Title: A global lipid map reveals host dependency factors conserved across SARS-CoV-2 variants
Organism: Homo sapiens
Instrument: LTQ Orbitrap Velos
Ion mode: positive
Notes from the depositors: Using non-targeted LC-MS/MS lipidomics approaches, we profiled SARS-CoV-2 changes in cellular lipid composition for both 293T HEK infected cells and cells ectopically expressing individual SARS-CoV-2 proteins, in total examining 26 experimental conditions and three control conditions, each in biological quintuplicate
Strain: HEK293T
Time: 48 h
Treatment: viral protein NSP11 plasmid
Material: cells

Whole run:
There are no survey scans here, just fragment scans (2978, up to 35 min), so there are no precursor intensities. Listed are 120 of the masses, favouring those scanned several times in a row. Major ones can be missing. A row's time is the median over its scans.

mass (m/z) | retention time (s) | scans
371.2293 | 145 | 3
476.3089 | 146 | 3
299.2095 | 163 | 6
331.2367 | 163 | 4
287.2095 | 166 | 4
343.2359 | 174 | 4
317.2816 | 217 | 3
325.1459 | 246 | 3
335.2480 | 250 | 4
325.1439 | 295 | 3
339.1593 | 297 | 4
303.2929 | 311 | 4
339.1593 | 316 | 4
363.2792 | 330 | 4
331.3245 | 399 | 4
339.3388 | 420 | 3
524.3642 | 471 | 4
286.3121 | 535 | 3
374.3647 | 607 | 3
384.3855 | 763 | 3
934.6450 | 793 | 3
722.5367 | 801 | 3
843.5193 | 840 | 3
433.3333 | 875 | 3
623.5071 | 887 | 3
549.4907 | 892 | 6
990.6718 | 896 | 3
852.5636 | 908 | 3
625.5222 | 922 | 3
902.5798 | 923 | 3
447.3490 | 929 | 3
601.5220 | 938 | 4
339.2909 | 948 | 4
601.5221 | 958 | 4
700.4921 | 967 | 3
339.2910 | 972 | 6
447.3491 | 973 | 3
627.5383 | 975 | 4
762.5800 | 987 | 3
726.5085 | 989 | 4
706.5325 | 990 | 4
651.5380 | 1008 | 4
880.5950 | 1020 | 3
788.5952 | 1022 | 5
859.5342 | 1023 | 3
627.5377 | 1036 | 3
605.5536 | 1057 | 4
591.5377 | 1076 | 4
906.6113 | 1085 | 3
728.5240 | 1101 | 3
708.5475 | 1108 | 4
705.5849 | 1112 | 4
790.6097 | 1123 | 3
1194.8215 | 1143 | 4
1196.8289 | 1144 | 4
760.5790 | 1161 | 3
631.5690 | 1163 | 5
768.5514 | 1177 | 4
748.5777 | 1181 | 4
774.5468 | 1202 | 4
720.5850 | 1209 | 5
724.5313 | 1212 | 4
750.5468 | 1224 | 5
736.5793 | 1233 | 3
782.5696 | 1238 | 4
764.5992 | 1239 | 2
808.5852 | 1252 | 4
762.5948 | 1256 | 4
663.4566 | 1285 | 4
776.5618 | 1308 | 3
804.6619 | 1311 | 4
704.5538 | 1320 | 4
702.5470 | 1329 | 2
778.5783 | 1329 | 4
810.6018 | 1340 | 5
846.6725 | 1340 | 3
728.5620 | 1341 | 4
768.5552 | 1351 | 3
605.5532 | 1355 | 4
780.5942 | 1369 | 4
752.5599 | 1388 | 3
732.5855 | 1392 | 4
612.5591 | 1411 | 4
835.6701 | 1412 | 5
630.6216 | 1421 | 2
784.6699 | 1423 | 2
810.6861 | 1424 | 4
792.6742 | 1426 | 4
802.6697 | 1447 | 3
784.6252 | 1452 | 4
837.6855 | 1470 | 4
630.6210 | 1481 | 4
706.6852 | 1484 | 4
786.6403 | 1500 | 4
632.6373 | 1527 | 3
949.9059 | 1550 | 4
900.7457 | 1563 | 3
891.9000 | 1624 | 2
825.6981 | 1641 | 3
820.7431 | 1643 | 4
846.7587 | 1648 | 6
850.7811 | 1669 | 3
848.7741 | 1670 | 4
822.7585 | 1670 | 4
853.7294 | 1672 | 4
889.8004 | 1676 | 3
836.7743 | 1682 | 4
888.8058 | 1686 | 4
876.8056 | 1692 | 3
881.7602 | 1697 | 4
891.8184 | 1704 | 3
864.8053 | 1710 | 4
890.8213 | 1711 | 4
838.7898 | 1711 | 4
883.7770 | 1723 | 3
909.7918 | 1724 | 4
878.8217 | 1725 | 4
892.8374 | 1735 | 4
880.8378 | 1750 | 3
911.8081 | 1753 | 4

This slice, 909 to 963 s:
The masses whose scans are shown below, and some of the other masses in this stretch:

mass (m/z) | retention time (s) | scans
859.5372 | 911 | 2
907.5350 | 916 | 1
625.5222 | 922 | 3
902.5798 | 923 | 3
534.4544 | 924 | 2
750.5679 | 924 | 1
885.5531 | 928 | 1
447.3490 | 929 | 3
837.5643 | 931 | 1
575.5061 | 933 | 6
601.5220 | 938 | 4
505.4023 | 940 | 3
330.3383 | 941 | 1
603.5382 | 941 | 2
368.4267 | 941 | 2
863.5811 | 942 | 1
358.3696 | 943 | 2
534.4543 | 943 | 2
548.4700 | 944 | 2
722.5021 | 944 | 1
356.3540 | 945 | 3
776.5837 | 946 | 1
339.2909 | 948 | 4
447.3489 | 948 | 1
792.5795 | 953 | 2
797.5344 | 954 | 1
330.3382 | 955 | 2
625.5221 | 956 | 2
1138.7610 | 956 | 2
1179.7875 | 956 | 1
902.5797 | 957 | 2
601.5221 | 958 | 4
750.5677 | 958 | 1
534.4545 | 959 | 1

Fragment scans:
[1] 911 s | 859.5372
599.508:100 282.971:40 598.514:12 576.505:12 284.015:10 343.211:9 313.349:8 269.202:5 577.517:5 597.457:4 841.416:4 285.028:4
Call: Likely formula C45H79O13P ([M+H]+, ion C45H80O13P+).
Assigned peaks: m/z 598.514 C43H66O+•; m/z 599.508 C39H67O4+

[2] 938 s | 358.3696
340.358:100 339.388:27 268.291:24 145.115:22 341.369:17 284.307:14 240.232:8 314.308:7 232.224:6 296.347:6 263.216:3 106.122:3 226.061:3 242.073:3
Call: Composition C22H48NO2+; not identified further.

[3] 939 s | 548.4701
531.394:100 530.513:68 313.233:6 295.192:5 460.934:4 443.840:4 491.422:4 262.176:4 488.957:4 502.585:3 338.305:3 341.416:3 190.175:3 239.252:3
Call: Tentative composition C34H62NO4+. This scan alone may not settle the call. Some main peaks are unassigned, so the spectrum may be mixed.

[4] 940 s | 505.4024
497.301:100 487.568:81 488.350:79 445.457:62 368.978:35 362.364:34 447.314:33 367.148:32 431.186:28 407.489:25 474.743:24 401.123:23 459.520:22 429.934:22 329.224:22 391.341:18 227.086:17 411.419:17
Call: Tentative composition C30H53N2O4+. This scan alone may not settle the call. Some main peaks are unassigned, so the spectrum may be mixed.

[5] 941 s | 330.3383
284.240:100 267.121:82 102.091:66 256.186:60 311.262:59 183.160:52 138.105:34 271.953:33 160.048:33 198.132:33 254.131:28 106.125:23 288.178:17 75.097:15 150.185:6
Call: Tentative composition C20H44NO2+. This scan alone may not settle the call. Some main peaks are unassigned, so the spectrum may be mixed.

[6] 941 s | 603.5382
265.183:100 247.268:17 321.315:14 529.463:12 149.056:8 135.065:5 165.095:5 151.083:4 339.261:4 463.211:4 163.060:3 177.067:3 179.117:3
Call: Tentative composition C39H71O4+. Some main peaks are unassigned, so the spectrum may be mixed.

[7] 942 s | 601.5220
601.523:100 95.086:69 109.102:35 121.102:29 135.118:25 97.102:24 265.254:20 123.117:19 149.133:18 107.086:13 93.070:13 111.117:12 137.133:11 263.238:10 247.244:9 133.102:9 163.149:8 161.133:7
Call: Likely formula C39H70O5 ([M+H-H2O]+, ion C39H69O4+).
Assigned peaks: m/z 93.070 C7H9+; m/z 95.086 C7H11+; m/z 97.102 C7H13+; m/z 107.086 C8H11+; m/z 109.102 C8H13+; m/z 111.117 C8H15+; m/z 121.102 C9H13+; m/z 123.117 C9H15+; m/z 133.102 C10H13+; m/z 135.118 C10H15+; m/z 137.133 C10H17+; m/z 149.133 C11H17+; m/z 161.133 C12H17+; m/z 163.149 C12H19+; m/z 247.244 C18H31+; m/z 263.238 C18H31O+; m/z 265.254 C18H33O+; m/z 601.523 precursor

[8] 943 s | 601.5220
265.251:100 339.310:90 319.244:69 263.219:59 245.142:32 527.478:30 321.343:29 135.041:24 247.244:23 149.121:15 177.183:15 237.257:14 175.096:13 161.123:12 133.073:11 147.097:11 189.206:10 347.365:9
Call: Tentative composition C39H69O4+. This scan alone may not settle the call.

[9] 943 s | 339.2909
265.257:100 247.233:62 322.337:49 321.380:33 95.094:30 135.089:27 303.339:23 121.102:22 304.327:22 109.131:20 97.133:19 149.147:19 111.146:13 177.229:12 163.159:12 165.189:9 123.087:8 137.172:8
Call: Tentative composition C21H39O3+. Some main peaks are unassigned, so the spectrum may be mixed.

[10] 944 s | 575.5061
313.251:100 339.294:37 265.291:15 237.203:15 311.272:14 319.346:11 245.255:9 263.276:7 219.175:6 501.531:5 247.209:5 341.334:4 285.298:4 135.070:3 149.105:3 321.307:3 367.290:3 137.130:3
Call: Tentative composition C37H67O4+. This scan alone may not settle the call.

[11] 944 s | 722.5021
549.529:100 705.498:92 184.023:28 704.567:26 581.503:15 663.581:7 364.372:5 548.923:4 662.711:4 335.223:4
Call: Tentative composition C37H73NO10P+. This scan alone may not settle the call.

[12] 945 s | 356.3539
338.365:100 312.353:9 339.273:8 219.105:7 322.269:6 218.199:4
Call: Composition C22H46NO2+; not identified further. Some main peaks are unassigned, so the spectrum may be mixed.

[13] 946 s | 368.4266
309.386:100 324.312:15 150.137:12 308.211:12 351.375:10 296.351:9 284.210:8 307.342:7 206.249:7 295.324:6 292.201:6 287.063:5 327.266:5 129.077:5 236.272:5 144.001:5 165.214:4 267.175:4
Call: Tentative composition C25H54N+. Some main peaks are unassigned, so the spectrum may be mixed.

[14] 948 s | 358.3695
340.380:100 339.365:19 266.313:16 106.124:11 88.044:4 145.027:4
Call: Tentative composition C22H48NO2+.

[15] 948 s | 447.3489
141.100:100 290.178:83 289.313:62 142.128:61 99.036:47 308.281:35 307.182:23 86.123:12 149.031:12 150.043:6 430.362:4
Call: Tentative composition C28H47O4+. This scan alone may not settle the call. Some main peaks are unassigned, so the spectrum may be mixed.

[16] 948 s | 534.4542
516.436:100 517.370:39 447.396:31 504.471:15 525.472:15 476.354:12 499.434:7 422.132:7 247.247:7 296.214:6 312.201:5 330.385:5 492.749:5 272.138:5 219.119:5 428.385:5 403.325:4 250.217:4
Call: Tentative composition C33H60NO4+.

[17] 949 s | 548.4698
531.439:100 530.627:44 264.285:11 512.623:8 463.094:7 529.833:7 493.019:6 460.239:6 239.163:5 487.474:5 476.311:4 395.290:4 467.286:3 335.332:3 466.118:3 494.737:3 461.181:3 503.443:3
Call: Tentative composition C34H62NO4+.

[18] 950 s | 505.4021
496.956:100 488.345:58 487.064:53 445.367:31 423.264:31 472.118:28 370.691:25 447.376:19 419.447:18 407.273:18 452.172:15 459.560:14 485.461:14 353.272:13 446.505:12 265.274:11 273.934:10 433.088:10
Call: Tentative composition C30H53N2O4+. This scan alone may not settle the call. Some main peaks are unassigned, so the spectrum may be mixed.

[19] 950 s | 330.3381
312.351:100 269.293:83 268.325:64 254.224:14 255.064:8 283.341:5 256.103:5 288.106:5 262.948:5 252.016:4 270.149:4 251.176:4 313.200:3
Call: Tentative composition C20H44NO2+. This scan alone may not settle the call. Some main peaks are unassigned, so the spectrum may be mixed.

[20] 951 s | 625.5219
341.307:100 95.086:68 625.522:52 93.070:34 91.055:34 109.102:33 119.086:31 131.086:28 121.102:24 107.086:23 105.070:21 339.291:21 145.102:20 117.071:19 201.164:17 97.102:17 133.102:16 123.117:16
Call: Tentative composition C41H69O4+.
Assigned peaks: m/z 91.055 C7H7+; m/z 93.070 C7H9+; m/z 95.086 C7H11+; m/z 97.102 C7H13+; m/z 105.070 C8H9+; m/z 107.086 C8H11+; m/z 109.102 C8H13+; m/z 117.071 C9H9+; m/z 119.086 C9H11+; m/z 121.102 C9H13+; m/z 123.117 C9H15+; m/z 131.086 C10H11+; m/z 133.102 C10H13+; m/z 145.102 C11H13+; m/z 201.164 C15H21+; m/z 339.291 C21H39O3+; m/z 341.307 C21H41O3+; m/z 625.522 precursor

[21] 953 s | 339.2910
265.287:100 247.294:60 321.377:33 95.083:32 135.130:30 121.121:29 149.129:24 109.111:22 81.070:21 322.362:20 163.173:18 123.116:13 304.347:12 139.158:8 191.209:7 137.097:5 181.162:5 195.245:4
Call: Tentative composition C21H39O3+. Possibly formed in the source. Some main peaks are unassigned, so the spectrum may be mixed.

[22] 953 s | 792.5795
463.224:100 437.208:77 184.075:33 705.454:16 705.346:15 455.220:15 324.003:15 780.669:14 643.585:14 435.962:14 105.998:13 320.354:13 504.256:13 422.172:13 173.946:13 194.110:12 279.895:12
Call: Tentative composition C42H83NO10P+. This scan alone may not settle the call. Some main peaks are unassigned, so the spectrum may be mixed.

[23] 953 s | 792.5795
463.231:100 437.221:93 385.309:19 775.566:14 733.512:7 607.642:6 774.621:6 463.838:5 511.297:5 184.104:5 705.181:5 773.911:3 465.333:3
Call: Tentative composition C42H83NO10P+. This scan alone may not settle the call.

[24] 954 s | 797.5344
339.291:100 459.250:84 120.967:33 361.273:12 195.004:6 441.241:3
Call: Tentative composition C42H79NaO10P+.
Assigned peaks: m/z 195.004 C3H9NaO6P+; m/z 339.291 C21H39O3+; m/z 361.273 C21H38NaO3+; m/z 459.250 C21H41NaO7P+

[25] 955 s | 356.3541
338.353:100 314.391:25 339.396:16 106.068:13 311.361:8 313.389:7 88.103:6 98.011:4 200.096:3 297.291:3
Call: Composition C22H46NO2+; not identified further. Some main peaks are unassigned, so the spectrum may be mixed.

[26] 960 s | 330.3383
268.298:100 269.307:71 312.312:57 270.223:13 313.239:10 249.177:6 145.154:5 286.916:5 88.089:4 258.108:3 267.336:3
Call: Tentative composition C20H44NO2+. This scan alone may not settle the call.

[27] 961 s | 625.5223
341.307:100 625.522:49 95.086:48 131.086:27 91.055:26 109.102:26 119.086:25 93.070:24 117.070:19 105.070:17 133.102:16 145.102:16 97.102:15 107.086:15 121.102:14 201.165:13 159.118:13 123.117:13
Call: Tentative composition C41H69O4+.
Assigned peaks: m/z 91.055 C7H7+; m/z 93.070 C7H9+; m/z 95.086 C7H11+; m/z 97.102 C7H13+; m/z 105.070 C8H9+; m/z 107.086 C8H11+; m/z 109.102 C8H13+; m/z 117.070 C9H9+; m/z 119.086 C9H11+; m/z 121.102 C9H13+; m/z 123.117 C9H15+; m/z 131.086 C10H11+; m/z 133.102 C10H13+; m/z 145.102 C11H13+; m/z 159.118 C12H15+; m/z 201.165 C15H21+; m/z 341.307 C21H41O3+; m/z 625.522 precursor

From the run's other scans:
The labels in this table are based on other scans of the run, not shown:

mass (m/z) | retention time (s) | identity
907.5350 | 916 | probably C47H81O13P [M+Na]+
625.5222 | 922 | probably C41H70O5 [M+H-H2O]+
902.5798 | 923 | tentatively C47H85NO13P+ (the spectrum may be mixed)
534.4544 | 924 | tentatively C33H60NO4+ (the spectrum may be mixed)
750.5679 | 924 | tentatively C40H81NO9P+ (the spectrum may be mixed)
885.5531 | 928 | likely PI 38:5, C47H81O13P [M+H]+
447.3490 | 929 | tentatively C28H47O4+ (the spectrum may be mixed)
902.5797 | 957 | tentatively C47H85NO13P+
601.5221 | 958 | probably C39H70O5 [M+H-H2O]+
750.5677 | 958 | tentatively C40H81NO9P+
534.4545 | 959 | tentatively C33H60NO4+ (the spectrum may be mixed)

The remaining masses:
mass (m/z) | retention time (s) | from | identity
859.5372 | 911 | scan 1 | probably C45H79O13P [M+H]+
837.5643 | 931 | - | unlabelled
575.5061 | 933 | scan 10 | tentatively C37H67O4+
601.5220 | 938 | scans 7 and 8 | probably C39H70O5 [M+H-H2O]+
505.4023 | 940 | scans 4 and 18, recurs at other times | tentatively C30H53N2O4+ (the spectrum may be mixed) (perhaps background, or a peak's tail)
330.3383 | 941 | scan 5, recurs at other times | tentatively C20H44NO2+ (the spectrum may be mixed) (perhaps background, or a peak's tail)
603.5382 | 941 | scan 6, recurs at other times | tentatively C39H71O4+ (the spectrum may be mixed) (perhaps background, or a peak's tail)
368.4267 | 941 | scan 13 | tentatively C25H54N+ (the spectrum may be mixed)
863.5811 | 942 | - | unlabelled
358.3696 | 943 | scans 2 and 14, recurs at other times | probably C22H48NO2+ (perhaps background, or a peak's tail)
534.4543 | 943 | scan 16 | tentatively C33H60NO4+
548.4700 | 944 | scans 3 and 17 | tentatively C34H62NO4+ (the spectrum may be mixed)
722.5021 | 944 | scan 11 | tentatively C37H73NO10P+
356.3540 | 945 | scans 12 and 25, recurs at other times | probably C22H46NO2+ (the spectrum may be mixed) (perhaps background, or a peak's tail)
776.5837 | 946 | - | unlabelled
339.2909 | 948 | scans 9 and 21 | tentatively C21H39O3+ (the spectrum may be mixed)
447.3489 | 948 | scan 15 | tentatively C28H47O4+ (the spectrum may be mixed)
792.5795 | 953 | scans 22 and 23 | tentatively C42H83NO10P+ (the spectrum may be mixed)
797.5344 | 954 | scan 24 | tentatively C42H79NaO10P+
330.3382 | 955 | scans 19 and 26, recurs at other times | tentatively C20H44NO2+ (the spectrum may be mixed) (perhaps background, or a peak's tail)
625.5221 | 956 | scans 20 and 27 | tentatively C41H69O4+
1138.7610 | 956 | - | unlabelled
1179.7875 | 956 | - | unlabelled